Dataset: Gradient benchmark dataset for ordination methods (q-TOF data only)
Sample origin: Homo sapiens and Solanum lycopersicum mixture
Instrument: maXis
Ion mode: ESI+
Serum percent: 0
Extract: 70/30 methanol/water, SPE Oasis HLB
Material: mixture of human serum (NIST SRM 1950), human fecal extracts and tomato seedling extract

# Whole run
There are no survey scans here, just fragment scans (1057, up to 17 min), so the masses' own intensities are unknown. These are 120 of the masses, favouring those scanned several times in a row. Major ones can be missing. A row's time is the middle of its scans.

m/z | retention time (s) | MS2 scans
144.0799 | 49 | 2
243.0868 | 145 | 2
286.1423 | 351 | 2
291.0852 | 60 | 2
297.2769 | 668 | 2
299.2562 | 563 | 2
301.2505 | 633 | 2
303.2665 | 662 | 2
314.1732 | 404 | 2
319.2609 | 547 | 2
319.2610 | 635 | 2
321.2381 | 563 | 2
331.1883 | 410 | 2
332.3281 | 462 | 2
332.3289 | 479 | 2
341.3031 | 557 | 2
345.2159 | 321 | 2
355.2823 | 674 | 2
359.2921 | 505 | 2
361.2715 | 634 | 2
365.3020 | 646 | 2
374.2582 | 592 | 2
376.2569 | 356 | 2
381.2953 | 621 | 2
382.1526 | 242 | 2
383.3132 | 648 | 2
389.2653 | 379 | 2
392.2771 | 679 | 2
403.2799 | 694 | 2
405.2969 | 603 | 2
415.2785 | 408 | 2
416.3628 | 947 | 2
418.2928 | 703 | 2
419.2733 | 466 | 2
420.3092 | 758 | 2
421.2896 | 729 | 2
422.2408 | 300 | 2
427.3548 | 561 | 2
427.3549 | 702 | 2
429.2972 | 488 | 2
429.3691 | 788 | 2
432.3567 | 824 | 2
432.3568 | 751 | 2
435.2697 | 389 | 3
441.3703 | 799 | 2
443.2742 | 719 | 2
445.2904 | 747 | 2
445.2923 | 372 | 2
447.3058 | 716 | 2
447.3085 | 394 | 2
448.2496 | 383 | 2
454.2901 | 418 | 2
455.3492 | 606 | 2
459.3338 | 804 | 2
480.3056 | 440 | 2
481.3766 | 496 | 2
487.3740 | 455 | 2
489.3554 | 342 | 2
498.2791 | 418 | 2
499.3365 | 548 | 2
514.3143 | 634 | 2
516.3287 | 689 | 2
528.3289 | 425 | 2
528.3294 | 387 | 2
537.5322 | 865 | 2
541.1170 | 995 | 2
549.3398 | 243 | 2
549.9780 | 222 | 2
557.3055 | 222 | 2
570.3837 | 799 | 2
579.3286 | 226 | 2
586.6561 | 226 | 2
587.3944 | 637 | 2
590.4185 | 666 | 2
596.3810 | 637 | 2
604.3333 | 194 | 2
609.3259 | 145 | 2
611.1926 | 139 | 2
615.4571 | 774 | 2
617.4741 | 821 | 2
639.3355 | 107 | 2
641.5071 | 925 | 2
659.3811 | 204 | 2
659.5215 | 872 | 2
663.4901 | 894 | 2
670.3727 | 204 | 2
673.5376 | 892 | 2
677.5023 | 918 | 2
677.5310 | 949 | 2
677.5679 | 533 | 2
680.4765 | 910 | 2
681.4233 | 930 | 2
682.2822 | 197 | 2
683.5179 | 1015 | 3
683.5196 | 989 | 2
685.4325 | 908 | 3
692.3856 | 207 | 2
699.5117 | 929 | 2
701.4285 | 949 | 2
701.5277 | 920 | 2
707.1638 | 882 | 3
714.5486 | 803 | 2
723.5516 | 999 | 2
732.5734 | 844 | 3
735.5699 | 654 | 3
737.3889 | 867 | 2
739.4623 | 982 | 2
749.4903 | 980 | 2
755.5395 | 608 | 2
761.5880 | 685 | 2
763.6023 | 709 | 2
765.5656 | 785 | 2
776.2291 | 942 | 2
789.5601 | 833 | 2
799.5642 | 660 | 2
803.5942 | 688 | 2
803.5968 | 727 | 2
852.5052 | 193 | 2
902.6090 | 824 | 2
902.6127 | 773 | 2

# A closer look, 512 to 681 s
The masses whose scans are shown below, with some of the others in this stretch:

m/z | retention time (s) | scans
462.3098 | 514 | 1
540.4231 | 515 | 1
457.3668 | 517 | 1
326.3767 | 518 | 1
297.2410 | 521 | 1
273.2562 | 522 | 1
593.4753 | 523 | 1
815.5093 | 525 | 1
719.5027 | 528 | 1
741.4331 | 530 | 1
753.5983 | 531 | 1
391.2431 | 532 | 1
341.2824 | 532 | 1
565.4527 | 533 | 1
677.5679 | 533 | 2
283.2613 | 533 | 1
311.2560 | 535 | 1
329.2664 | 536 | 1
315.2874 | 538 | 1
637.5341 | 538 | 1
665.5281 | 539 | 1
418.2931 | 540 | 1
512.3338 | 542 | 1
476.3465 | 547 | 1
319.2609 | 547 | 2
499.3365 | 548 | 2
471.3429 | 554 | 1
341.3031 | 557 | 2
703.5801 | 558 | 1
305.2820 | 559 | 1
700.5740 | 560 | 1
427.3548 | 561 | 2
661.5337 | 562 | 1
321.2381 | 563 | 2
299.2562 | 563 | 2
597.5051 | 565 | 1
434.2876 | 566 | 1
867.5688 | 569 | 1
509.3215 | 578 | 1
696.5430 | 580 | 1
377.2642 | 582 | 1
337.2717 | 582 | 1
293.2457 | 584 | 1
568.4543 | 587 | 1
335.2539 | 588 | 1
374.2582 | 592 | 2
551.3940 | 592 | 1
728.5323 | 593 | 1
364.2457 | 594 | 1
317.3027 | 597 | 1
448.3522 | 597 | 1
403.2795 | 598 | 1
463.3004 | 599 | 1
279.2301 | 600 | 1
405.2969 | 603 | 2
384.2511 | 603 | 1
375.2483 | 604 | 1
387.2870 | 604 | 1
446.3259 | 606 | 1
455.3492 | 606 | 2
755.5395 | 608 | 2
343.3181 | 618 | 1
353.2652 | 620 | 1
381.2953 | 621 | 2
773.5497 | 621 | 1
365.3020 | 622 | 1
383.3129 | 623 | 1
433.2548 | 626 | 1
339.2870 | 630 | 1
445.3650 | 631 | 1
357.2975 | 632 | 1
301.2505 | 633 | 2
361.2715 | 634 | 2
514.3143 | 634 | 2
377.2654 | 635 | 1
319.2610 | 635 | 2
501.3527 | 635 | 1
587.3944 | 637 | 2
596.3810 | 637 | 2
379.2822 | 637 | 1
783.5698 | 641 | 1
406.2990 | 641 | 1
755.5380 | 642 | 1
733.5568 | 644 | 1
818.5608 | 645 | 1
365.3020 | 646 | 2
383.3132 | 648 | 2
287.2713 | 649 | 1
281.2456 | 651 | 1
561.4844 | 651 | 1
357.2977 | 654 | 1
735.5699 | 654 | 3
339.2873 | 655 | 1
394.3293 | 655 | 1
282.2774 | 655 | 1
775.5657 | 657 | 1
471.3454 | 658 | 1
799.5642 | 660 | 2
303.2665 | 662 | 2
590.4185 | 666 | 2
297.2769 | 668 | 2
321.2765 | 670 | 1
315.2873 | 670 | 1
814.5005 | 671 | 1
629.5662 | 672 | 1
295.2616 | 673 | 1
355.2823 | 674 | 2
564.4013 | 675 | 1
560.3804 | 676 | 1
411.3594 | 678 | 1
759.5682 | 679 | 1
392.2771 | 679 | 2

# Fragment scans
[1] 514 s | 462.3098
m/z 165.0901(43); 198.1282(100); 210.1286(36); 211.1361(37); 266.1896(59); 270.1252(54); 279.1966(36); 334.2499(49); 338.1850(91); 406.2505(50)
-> [M+H]+ of C29H39N3O2; probably echinulin, C=CC(C)(C)c1[nH]c2c(CC=C(C)C)cc(CC=C(C)C)cc2c1CC1N=C(O)C(C)N=C1O or a near isomer. Confidence 0.78. Likely class: Carboxylic acids and derivatives.
Possible structures for C29H39N3O2 [M+H]+ (probability):
echinulin, C=CC(C)(C)c1[nH]c2c(CC=C(C)C)cc(CC=C(C)C)cc2c1CC1N=C(O)C(C)N=C1O: 0.43
C=CC(C)(C)c1[nH]c2cc(CC=C(C)C)c(CC=C(C)C)cc2c1CC1NC(=O)C(C)NC1=O: 0.04
not listed: 0.53
Peaks:
165.0901 C10H13O2+
198.1282 C14H16N+
211.1361 C15H17N+•
266.1896 C19H24N+
279.1966 C20H25N+•
338.1850 C20H24N3O2+

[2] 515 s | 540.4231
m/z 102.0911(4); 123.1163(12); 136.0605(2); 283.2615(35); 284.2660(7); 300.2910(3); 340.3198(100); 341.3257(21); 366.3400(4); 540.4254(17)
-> Ion C31H58NO6+, likely [M+H]+ of C31H57NO6; structure open. Confidence 0.80. Likely class: Fatty Acyls.
Possible structures for C31H57NO6 [M+H]+ (probability):
CCCCCCCCCCCCCCCC(=O)OCCN1C(C)(C)CC(OC(=O)CCC(=O)O)CC1(C)C (in silico): 0.23
not listed: 0.77
Peaks:
102.0911 C5H12NO+
123.1163 C9H15+
283.2615 C18H35O2+
340.3198 C21H42NO2+
540.4254 C31H58NO6+ precursor

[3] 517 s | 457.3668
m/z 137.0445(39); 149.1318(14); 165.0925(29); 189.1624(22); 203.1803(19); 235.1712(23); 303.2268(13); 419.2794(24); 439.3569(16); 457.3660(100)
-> Best ion formula, uncertain: C30H49O3+.

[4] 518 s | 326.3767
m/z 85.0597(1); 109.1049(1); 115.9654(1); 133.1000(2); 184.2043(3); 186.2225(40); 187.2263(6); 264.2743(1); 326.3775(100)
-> The ion is C22H48N+. This scan alone may not settle the call.

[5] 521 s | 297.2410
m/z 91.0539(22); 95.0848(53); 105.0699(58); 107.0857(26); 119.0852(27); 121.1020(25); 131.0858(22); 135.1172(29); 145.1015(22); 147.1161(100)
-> The ion is C18H33O3+. Confidence 1.00.
Peaks:
91.0539 C7H7+
95.0848 C7H11+
105.0699 C8H9+
107.0857 C8H11+
119.0852 C9H11+
131.0858 C10H11+
135.1172 C10H15+
145.1015 C11H13+
147.1161 C11H15+

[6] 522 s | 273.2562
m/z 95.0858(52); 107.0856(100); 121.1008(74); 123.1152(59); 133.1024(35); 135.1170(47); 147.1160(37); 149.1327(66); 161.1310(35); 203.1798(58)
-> The ion is C20H33+. Confidence 1.00.
Peaks:
95.0858 C7H11+
107.0856 C8H11+
121.1008 C9H13+
135.1170 C10H15+
147.1160 C11H15+
149.1327 C11H17+
203.1798 C15H23+ (loss of C5H10)

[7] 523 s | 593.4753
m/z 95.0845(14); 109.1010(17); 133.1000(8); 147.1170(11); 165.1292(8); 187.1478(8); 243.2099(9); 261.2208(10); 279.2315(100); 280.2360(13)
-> The ion is C36H65O6+. Confidence 1.00. Likely class: Fatty Acyls.
Peaks:
95.0845 C7H11+
109.1010 C8H13+
133.1000 C10H13+
147.1170 C11H15+
187.1478 C14H19+
243.2099 C18H27+
261.2208 C18H29O+
279.2315 C18H31O2+

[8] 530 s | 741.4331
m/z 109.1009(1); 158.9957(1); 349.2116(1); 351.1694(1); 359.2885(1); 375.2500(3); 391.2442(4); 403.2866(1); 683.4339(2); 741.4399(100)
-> Low-mass fragments fit 109.1009 C8H13+.

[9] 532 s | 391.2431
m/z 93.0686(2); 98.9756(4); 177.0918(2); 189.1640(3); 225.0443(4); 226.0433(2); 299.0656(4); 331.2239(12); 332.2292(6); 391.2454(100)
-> Best ion formula, uncertain: C21H36NaO5+.

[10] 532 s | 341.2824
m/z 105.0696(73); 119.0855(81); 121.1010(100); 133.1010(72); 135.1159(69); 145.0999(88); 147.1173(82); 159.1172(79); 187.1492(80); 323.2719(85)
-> The ion is C24H37O+. Confidence 1.00. Likely class: Steroids and steroid derivatives.
Peaks:
105.0696 C8H9+
119.0855 C9H11+
121.1010 C9H13+
133.1010 C10H13+
135.1159 C10H15+
145.0999 C11H13+
147.1173 C11H15+
159.1172 C12H15+
323.2719 C24H35+ (loss of H2O)

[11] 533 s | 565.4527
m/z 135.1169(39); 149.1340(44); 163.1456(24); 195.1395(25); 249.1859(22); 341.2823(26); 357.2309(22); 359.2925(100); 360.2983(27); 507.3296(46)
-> Low-mass fragments fit 135.1169 C10H15+.

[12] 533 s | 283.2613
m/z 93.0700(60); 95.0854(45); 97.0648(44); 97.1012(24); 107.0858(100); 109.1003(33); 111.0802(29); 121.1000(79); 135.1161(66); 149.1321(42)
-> Ion C18H35O2+, likely [M+H]+ of C18H34O2; structure open. Confidence 0.87. Likely class: Fatty Acyls.
Peaks:
93.0700 C7H9+
95.0854 C7H11+
97.0648 C6H9O+
97.1012 C7H13+
107.0858 C8H11+
109.1003 C8H13+
111.0802 C7H11O+
121.1000 C9H13+
135.1161 C10H15+
149.1321 C11H17+

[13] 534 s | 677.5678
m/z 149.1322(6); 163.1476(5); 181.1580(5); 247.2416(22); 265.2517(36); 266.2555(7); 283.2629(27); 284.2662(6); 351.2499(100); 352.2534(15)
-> Low-mass fragments fit 163.1476 C12H19+, 149.1322 C11H17+.

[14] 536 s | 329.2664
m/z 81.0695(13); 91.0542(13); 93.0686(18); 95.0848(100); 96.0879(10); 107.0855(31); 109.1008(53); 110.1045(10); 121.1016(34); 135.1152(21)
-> [M+H]+ of C19H36O4; a weak lead is 1,2-dihydroxyheptadec-16-en-4-yl acetate, C=CCCCCCCCCCCCC(CC(O)CO)OC(C)=O or something close to it. Confidence 0.70. Likely class: Fatty Acyls.
Peaks:
81.0695 C6H9+
91.0542 C7H7+
95.0848 C7H11+
107.0855 C8H11+
109.1008 C8H13+
121.1016 C9H13+

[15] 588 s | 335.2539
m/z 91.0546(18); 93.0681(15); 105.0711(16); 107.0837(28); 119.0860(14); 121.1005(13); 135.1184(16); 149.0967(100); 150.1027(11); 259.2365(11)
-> Best ion formula, uncertain: C19H36NaO3+. Confidence 0.66.
Peaks:
91.0546 C7H7+
119.0860 C9H11+
121.1005 C9H13+
149.0967 C10H13O+

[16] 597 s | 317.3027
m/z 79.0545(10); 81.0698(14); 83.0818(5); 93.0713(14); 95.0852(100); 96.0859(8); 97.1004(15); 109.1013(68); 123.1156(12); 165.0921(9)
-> Ion C19H41O3+, likely [M+H]+ of C19H40O3; structure open. Confidence 0.98. Likely class: Fatty Acyls.
Peaks:
79.0545 C6H7+
81.0698 C6H9+
95.0852 C7H11+
97.1004 C7H13+
109.1013 C8H13+
123.1156 C9H15+

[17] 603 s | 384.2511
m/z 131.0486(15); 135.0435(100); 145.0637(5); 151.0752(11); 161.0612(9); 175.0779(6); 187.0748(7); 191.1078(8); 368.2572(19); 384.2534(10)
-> C24H33NO3, [M+H]+: guineensine or an isomer (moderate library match). CC(C)CNC(=O)C=CC=CCCCCCCC=Cc1ccc2c(c1)OCO2 The spectrum does not place double bonds or branches. Compound class: Organoheterocyclic compounds > Benzodioxoles.
Peaks:
131.0486 C9H7O+
135.0435 C8H7O2+
145.0637 C10H9O+
187.0748 C12H11O2+
384.2534 C24H34NO3+ precursor

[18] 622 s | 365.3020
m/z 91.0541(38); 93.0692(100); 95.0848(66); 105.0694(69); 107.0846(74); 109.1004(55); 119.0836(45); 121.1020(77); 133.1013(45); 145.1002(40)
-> The ion is C23H41O3+. Confidence 1.00.
Peaks:
91.0541 C7H7+
93.0692 C7H9+
95.0848 C7H11+
105.0694 C8H9+
107.0846 C8H11+
109.1004 C8H13+
133.1013 C10H13+
145.1002 C11H13+

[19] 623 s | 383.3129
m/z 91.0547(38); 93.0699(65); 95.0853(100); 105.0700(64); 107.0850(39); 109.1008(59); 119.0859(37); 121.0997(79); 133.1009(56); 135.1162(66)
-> Ion C23H43O4+, likely [M+H]+ of C23H42O4; structure open. Confidence 0.95.
Peaks:
91.0547 C7H7+
93.0699 C7H9+
95.0853 C7H11+
105.0700 C8H9+
107.0850 C8H11+
109.1008 C8H13+
119.0859 C9H11+
133.1009 C10H13+
135.1162 C10H15+

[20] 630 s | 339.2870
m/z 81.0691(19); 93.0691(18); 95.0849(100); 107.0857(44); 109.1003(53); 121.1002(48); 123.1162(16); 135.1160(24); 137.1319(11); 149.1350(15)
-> The ion is C21H39O3+. Confidence 1.00. Likely class: Glycerolipids.
Peaks:
81.0691 C6H9+
93.0691 C7H9+
95.0849 C7H11+
107.0857 C8H11+
109.1003 C8H13+
121.1002 C9H13+
123.1162 C9H15+
135.1160 C10H15+
137.1319 C10H17+

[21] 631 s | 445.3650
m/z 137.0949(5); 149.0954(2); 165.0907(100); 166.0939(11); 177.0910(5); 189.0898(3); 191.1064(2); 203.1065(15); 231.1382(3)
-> The ion is C29H49O3+. Confidence 1.00. Likely class: Prenol lipids.
Peaks:
137.0949 C9H13O+
165.0907 C10H13O2+
177.0910 C11H13O2+
203.1065 C13H15O2+

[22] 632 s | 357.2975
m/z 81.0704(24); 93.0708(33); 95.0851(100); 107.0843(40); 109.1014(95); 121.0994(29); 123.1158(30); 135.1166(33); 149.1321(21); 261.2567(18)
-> Ion C21H41O4+, likely [M+H]+ of C21H40O4; structure open. Confidence 0.95.
Peaks:
81.0704 C6H9+
95.0851 C7H11+
109.1014 C8H13+
123.1158 C9H15+
135.1166 C10H15+
149.1321 C11H17+
261.2567 C19H33+

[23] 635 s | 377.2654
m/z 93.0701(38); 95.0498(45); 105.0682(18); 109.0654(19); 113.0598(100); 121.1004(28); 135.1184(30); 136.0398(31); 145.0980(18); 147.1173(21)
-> The ion is C23H37O4+. Confidence 0.94.
Peaks:
93.0701 C7H9+
95.0498 C6H7O+
109.0654 C7H9O+
113.0598 C6H9O2+
121.1004 C9H13+
147.1173 C11H15+

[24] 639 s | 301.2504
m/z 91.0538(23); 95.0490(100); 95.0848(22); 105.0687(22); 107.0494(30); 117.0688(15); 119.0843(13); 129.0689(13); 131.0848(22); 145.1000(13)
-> The ion is C21H33O+. Confidence 0.99.
Peaks:
91.0538 C7H7+
95.0490 C6H7O+
95.0848 C7H11+
105.0687 C8H9+
107.0494 C7H7O+
117.0688 C9H9+
119.0843 C9H11+
129.0689 C10H9+
131.0848 C10H11+
145.1000 C11H13+

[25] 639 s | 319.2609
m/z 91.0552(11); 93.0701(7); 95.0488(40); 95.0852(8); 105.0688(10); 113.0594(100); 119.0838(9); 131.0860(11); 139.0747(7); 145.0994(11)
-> The ion is C21H35O2+. Confidence 0.98.
Peaks:
93.0701 C7H9+
95.0488 C6H7O+
95.0852 C7H11+
105.0688 C8H9+
113.0594 C6H9O2+
131.0860 C10H11+
139.0747 C8H11O2+

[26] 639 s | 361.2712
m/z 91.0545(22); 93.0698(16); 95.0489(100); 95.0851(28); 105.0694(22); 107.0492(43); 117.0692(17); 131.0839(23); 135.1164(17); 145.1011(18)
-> The ion is C23H37O3+. Confidence 0.99.
Peaks:
91.0545 C7H7+
93.0698 C7H9+
95.0489 C6H7O+
95.0851 C7H11+
105.0694 C8H9+
107.0492 C7H7O+
117.0692 C9H9+
135.1164 C10H15+
145.1011 C11H13+

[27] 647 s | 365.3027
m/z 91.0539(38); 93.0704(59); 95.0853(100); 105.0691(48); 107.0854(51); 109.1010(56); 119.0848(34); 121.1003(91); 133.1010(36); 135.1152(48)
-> The ion is C23H41O3+. Confidence 1.00.
Peaks:
91.0539 C7H7+
93.0704 C7H9+
95.0853 C7H11+
105.0691 C8H9+
107.0854 C8H11+
109.1010 C8H13+
119.0848 C9H11+
121.1003 C9H13+
133.1010 C10H13+

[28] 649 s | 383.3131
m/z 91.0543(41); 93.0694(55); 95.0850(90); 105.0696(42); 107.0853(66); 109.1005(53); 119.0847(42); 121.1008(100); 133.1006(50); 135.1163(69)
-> Ion C23H43O4+, likely [M+H]+ of C23H42O4; structure open. Confidence 0.96.
Peaks:
91.0543 C7H7+
93.0694 C7H9+
95.0850 C7H11+
105.0696 C8H9+
107.0853 C8H11+
109.1005 C8H13+
119.0847 C9H11+
121.1008 C9H13+
133.1006 C10H13+
135.1163 C10H15+

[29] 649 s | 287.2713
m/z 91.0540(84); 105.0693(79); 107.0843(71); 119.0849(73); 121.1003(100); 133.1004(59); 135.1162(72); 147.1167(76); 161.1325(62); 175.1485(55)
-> The ion is C21H35+. Confidence 0.99.
Peaks:
91.0540 C7H7+
105.0693 C8H9+
107.0843 C8H11+
119.0849 C9H11+
121.1003 C9H13+
133.1004 C10H13+
135.1162 C10H15+
147.1167 C11H15+
161.1325 C12H17+
175.1485 C13H19+

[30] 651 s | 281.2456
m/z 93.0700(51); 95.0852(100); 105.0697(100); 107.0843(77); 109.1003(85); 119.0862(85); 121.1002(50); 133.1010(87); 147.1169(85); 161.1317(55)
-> The ion is C18H33O2+. Confidence 1.00. Likely class: Fatty Acyls.
Peaks:
93.0700 C7H9+
95.0852 C7H11+
105.0697 C8H9+
109.1003 C8H13+
119.0862 C9H11+
121.1002 C9H13+
133.1010 C10H13+
147.1169 C11H15+

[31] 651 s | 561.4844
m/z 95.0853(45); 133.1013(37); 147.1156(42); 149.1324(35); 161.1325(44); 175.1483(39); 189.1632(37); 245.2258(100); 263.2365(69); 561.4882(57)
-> The ion is C36H65O4+. Confidence 1.00. Likely class: Fatty Acyls.
Peaks:
95.0853 C7H11+
133.1013 C10H13+
147.1156 C11H15+
149.1324 C11H17+
161.1325 C12H17+
175.1483 C13H19+
189.1632 C14H21+
245.2258 C18H29+
263.2365 C18H31O+
561.4882 C36H65O4+ precursor

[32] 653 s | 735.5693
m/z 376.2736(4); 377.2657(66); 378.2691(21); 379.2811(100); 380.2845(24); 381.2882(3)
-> The ion is C42H80NaO8+. Confidence 0.91.
Peaks:
377.2657 C21H38NaO4+
379.2811 C21H40NaO4+

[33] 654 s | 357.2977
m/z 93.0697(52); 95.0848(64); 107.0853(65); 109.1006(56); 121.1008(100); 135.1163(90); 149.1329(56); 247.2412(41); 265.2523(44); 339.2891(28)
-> C21H40O4, seen as [M+H]+: MG 18:1. Compound class: monoacylglycerol.
Peaks:
93.0697 C7H9+
95.0848 C7H11+
107.0853 C8H11+
109.1006 C8H13+
121.1008 C9H13+
135.1163 C10H15+
149.1329 C11H17+
247.2412 C18H31+
265.2523 C18H33O+ (loss of C3H8O3)
339.2891 C21H39O3+ (loss of H2O)

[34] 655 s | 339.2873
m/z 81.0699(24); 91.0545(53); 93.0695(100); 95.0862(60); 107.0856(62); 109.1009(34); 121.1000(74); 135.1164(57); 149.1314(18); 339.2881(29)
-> Elutes with scan 33, and the two masses fit one molecule, C21H40O4, as [M+H]+ there and [M+H-H2O]+ here. The ion is then C21H39O3+.
Peaks:
81.0699 C6H9+
91.0545 C7H7+
93.0695 C7H9+
95.0862 C7H11+
107.0856 C8H11+
109.1009 C8H13+
121.1000 C9H13+
135.1164 C10H15+
149.1314 C11H17+
339.2881 C21H39O3+ precursor

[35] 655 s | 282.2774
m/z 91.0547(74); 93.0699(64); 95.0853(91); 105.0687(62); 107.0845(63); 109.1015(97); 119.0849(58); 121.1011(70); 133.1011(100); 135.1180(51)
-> The ion is C18H36NO+. Confidence 0.95.
Peaks:
91.0547 C7H7+
93.0699 C7H9+
95.0853 C7H11+
105.0687 C8H9+
107.0845 C8H11+
109.1015 C8H13+
119.0849 C9H11+
121.1011 C9H13+
133.1011 C10H13+

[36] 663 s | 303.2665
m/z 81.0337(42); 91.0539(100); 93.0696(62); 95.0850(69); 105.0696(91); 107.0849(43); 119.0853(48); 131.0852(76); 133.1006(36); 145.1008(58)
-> The ion is C21H35O+. Confidence 0.99.
Peaks:
81.0337 C5H5O+
91.0539 C7H7+
93.0696 C7H9+
95.0850 C7H11+
105.0696 C8H9+
107.0849 C8H11+
119.0853 C9H11+
131.0852 C10H11+
133.1006 C10H13+
145.1008 C11H13+

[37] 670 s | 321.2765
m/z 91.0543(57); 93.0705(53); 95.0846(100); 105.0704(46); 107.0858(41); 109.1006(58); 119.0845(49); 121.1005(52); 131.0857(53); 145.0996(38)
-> The ion is C21H37O2+. Confidence 1.00.
Peaks:
91.0543 C7H7+
93.0705 C7H9+
95.0846 C7H11+
105.0704 C8H9+
107.0858 C8H11+
109.1006 C8H13+
119.0845 C9H11+
121.1005 C9H13+
131.0857 C10H11+

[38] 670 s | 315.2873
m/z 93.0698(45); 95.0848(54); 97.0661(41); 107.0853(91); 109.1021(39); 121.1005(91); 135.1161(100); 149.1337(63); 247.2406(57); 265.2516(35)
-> Ion C19H39O3+, likely [M+H]+ of C19H38O3; structure open. Confidence 0.99. Likely class: Fatty Acyls.
Peaks:
93.0698 C7H9+
95.0848 C7H11+
107.0853 C8H11+
121.1005 C9H13+
135.1161 C10H15+
247.2406 C18H31+
265.2516 C18H33O+

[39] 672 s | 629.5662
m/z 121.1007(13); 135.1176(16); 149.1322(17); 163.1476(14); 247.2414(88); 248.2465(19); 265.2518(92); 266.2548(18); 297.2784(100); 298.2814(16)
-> The ion is C38H77O6+. Confidence 0.99. Likely class: Fatty Acyls.
Peaks:
121.1007 C9H13+
149.1322 C11H17+
163.1476 C12H19+
247.2414 C18H31+
265.2518 C18H33O+
297.2784 C19H37O2+

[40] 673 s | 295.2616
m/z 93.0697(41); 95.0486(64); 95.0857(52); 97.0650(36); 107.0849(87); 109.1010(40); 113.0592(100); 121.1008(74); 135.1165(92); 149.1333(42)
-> The ion is C19H35O2+. Confidence 0.99.
Peaks:
93.0697 C7H9+
95.0486 C6H7O+
95.0857 C7H11+
97.0650 C6H9O+
107.0849 C8H11+
109.1010 C8H13+
113.0592 C6H9O2+
121.1008 C9H13+
135.1165 C10H15+

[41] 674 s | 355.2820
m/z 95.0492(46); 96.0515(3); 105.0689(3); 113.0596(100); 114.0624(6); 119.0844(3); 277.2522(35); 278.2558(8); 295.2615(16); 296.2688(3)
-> Ion C21H39O4+, likely [M+H]+ of C21H38O4; structure open. Confidence 0.96.
Possible structures for C21H38O4 [M+H]+ (probability):
Persenone B, CCCCCCCCCCCCCC=CC(=O)CC(O)COC(C)=O: 0.38
[(2R,3R,4R)-2-methyl-5-oxo-4-tetradecyloxolan-3-yl] acetate, CCCCCCCCCCCCCCC1C(=O)OC(C)C1OC(C)=O: 0.04
7-(2-hydroxytetradecyl)-2,6-dioxabicyclo[3.3.1]nonan-3-one, CCCCCCCCCCCCC(O)CC1CC2CC(CC(=O)O2)O1: 0.03
not listed: 0.55
Peaks:
95.0492 C6H7O+
113.0596 C6H9O2+
277.2522 C19H33O+ (loss of C2H6O3)
295.2615 C19H35O2+ (loss of C2H4O2)

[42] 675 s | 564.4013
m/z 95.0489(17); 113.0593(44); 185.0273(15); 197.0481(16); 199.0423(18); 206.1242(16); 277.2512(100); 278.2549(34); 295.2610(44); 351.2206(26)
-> Low-mass fragments fit 113.0593 C6H9O2+, 95.0489 C6H7O+.

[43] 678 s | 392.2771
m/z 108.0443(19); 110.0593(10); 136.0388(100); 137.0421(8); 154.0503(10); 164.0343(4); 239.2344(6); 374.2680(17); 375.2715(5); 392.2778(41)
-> The ion is C23H38NO4+. Confidence 1.00. Likely class: Benzene and substituted derivatives.
Peaks:
108.0443 C6H6NO+
110.0593 C6H8NO+
136.0388 C7H6NO2+
154.0503 C7H8NO3+
164.0343 C8H6NO3+
374.2680 C23H36NO3+ (loss of H2O)
392.2778 C23H38NO4+ precursor

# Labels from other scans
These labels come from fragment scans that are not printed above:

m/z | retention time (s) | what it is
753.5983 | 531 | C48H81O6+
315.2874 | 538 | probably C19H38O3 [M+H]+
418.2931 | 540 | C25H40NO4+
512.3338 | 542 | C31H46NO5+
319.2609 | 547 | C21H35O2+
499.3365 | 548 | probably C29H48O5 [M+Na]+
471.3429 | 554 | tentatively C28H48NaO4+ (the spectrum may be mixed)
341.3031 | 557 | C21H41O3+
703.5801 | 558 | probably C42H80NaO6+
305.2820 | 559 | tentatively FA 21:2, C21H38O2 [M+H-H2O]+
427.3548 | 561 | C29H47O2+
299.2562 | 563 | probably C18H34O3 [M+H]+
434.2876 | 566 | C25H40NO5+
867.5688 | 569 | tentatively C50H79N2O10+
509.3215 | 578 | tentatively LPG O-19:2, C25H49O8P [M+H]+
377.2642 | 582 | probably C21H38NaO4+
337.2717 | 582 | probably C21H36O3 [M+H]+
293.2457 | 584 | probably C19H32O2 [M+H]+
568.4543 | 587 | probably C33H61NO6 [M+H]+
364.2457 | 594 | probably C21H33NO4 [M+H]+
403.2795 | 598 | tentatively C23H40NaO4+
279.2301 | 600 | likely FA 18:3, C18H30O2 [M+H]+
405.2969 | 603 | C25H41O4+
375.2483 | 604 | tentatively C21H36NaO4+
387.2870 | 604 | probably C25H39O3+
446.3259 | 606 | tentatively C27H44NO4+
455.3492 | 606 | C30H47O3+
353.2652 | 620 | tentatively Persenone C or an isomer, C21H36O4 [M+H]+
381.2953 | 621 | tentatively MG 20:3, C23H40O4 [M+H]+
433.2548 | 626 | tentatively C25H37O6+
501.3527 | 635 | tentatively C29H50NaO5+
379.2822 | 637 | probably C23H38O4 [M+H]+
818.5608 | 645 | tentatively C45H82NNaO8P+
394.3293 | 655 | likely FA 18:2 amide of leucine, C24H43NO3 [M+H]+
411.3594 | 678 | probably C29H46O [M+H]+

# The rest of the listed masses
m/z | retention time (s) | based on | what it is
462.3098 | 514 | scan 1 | likely echinulin or an isomer, C29H39N3O2 [M+H]+
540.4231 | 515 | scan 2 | probably C31H57NO6 [M+H]+
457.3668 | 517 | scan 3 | tentatively C30H49O3+
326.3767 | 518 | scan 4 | probably C22H48N+
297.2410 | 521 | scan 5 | C18H33O3+
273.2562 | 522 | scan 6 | C20H33+
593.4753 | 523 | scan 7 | C36H65O6+
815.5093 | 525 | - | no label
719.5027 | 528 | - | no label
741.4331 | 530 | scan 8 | no label
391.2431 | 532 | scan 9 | tentatively C21H36NaO5+
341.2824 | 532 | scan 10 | C24H37O+
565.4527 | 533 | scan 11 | no label
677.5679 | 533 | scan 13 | no label
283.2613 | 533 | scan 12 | probably C18H34O2 [M+H]+
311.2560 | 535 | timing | probably [M+H-H2O]+ of the molecule that gives 329.2664 (tentatively 1,2-dihydroxyheptadec-16-en-4-yl acetate or an isomer)
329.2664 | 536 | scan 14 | tentatively 1,2-dihydroxyheptadec-16-en-4-yl acetate or an isomer, C19H36O4 [M+H]+
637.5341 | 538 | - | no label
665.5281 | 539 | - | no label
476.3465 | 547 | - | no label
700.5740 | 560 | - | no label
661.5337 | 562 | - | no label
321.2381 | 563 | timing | probably [M+Na]+ of the molecule that gives 299.2562 (C18H34O3)
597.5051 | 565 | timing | probably [2M+H]+ of the molecule that gives 299.2562 (C18H34O3)
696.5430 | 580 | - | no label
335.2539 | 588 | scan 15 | tentatively C19H36NaO3+
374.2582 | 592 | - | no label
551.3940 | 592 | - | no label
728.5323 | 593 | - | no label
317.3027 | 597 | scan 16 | probably C19H40O3 [M+H]+
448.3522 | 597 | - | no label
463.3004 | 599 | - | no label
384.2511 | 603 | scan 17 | tentatively guineensine or an isomer, C24H33NO3 [M+H]+
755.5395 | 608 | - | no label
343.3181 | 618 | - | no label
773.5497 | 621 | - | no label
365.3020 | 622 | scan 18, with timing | probably [M+H-H2O]+ of the molecule that gives 383.3129 (C23H42O4)
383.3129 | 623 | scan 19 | probably C23H42O4 [M+H]+
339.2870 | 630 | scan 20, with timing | probably [M+H-H2O]+ of the molecule that gives 357.2975 (C21H40O4)
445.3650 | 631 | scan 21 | C29H49O3+
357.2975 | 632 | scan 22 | probably C21H40O4 [M+H]+
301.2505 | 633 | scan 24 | C21H33O+
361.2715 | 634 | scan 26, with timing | probably [M+H-H2O]+ of the molecule that gives 379.2822 (C23H38O4)
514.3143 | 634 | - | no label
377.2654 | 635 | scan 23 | C23H37O4+
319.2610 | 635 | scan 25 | C21H35O2+
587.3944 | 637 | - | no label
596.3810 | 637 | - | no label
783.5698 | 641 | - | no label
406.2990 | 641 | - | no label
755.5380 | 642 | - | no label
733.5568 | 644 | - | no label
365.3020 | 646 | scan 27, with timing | probably [M+H-H2O]+ of the molecule that gives 383.3132 (C23H42O4)
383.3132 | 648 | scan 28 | probably C23H42O4 [M+H]+
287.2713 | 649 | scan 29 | C21H35+
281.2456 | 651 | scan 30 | C18H33O2+
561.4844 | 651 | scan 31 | C36H65O4+
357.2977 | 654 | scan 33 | putatively MG 18:1, C21H40O4 [M+H]+
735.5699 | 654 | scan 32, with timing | probably [2M+Na]+ of the molecule that gives 357.2977 (putatively MG 18:1)
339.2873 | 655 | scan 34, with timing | probably [M+H-H2O]+ of the molecule that gives 357.2977 (putatively MG 18:1)
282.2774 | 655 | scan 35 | C18H36NO+
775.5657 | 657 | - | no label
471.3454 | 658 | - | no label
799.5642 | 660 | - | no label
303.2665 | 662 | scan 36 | C21H35O+
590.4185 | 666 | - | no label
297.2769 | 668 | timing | probably [M+H-H2O]+ of the molecule that gives 315.2873 (C19H38O3)
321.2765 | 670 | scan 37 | C21H37O2+
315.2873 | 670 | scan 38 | probably C19H38O3 [M+H]+
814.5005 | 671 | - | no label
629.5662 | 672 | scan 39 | C38H77O6+
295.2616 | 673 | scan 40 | C19H35O2+
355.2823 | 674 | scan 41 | probably C21H38O4 [M+H]+
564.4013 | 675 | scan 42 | no label
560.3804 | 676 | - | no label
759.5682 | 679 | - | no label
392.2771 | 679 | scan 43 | C23H38NO4+

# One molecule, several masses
- At 536 s, 2 masses probably come from one molecule, tentatively 1,2-dihydroxyheptadec-16-en-4-yl acetate or an isomer (C19H36O4): 329.2664 [M+H]+ and 311.2560 [M+H-H2O]+.
- At 563 s, 3 masses probably come from one molecule, C18H34O3: 299.2562 [M+H]+, 321.2381 [M+Na]+ and 597.5051 [2M+H]+.
- At 623 s, 2 masses probably come from one molecule, C23H42O4: 383.3129 [M+H]+ and 365.3020 [M+H-H2O]+.
- At 632 s, 2 masses probably come from one molecule, C21H40O4: 357.2975 [M+H]+ and 339.2870 [M+H-H2O]+.
- At 637 s, 2 masses probably come from one molecule, C23H38O4: 379.2822 [M+H]+ and 361.2715 [M+H-H2O]+.
- At 648 s, 2 masses probably come from one molecule, C23H42O4: 383.3132 [M+H]+ and 365.3020 [M+H-H2O]+.
- At 654 s, 3 masses probably come from one molecule, putatively MG 18:1 (C21H40O4): 357.2977 [M+H]+, 339.2873 [M+H-H2O]+ and 735.5699 [2M+Na]+.
- At 670 s, 2 masses probably come from one molecule, C19H38O3: 315.2873 [M+H]+ and 297.2769 [M+H-H2O]+.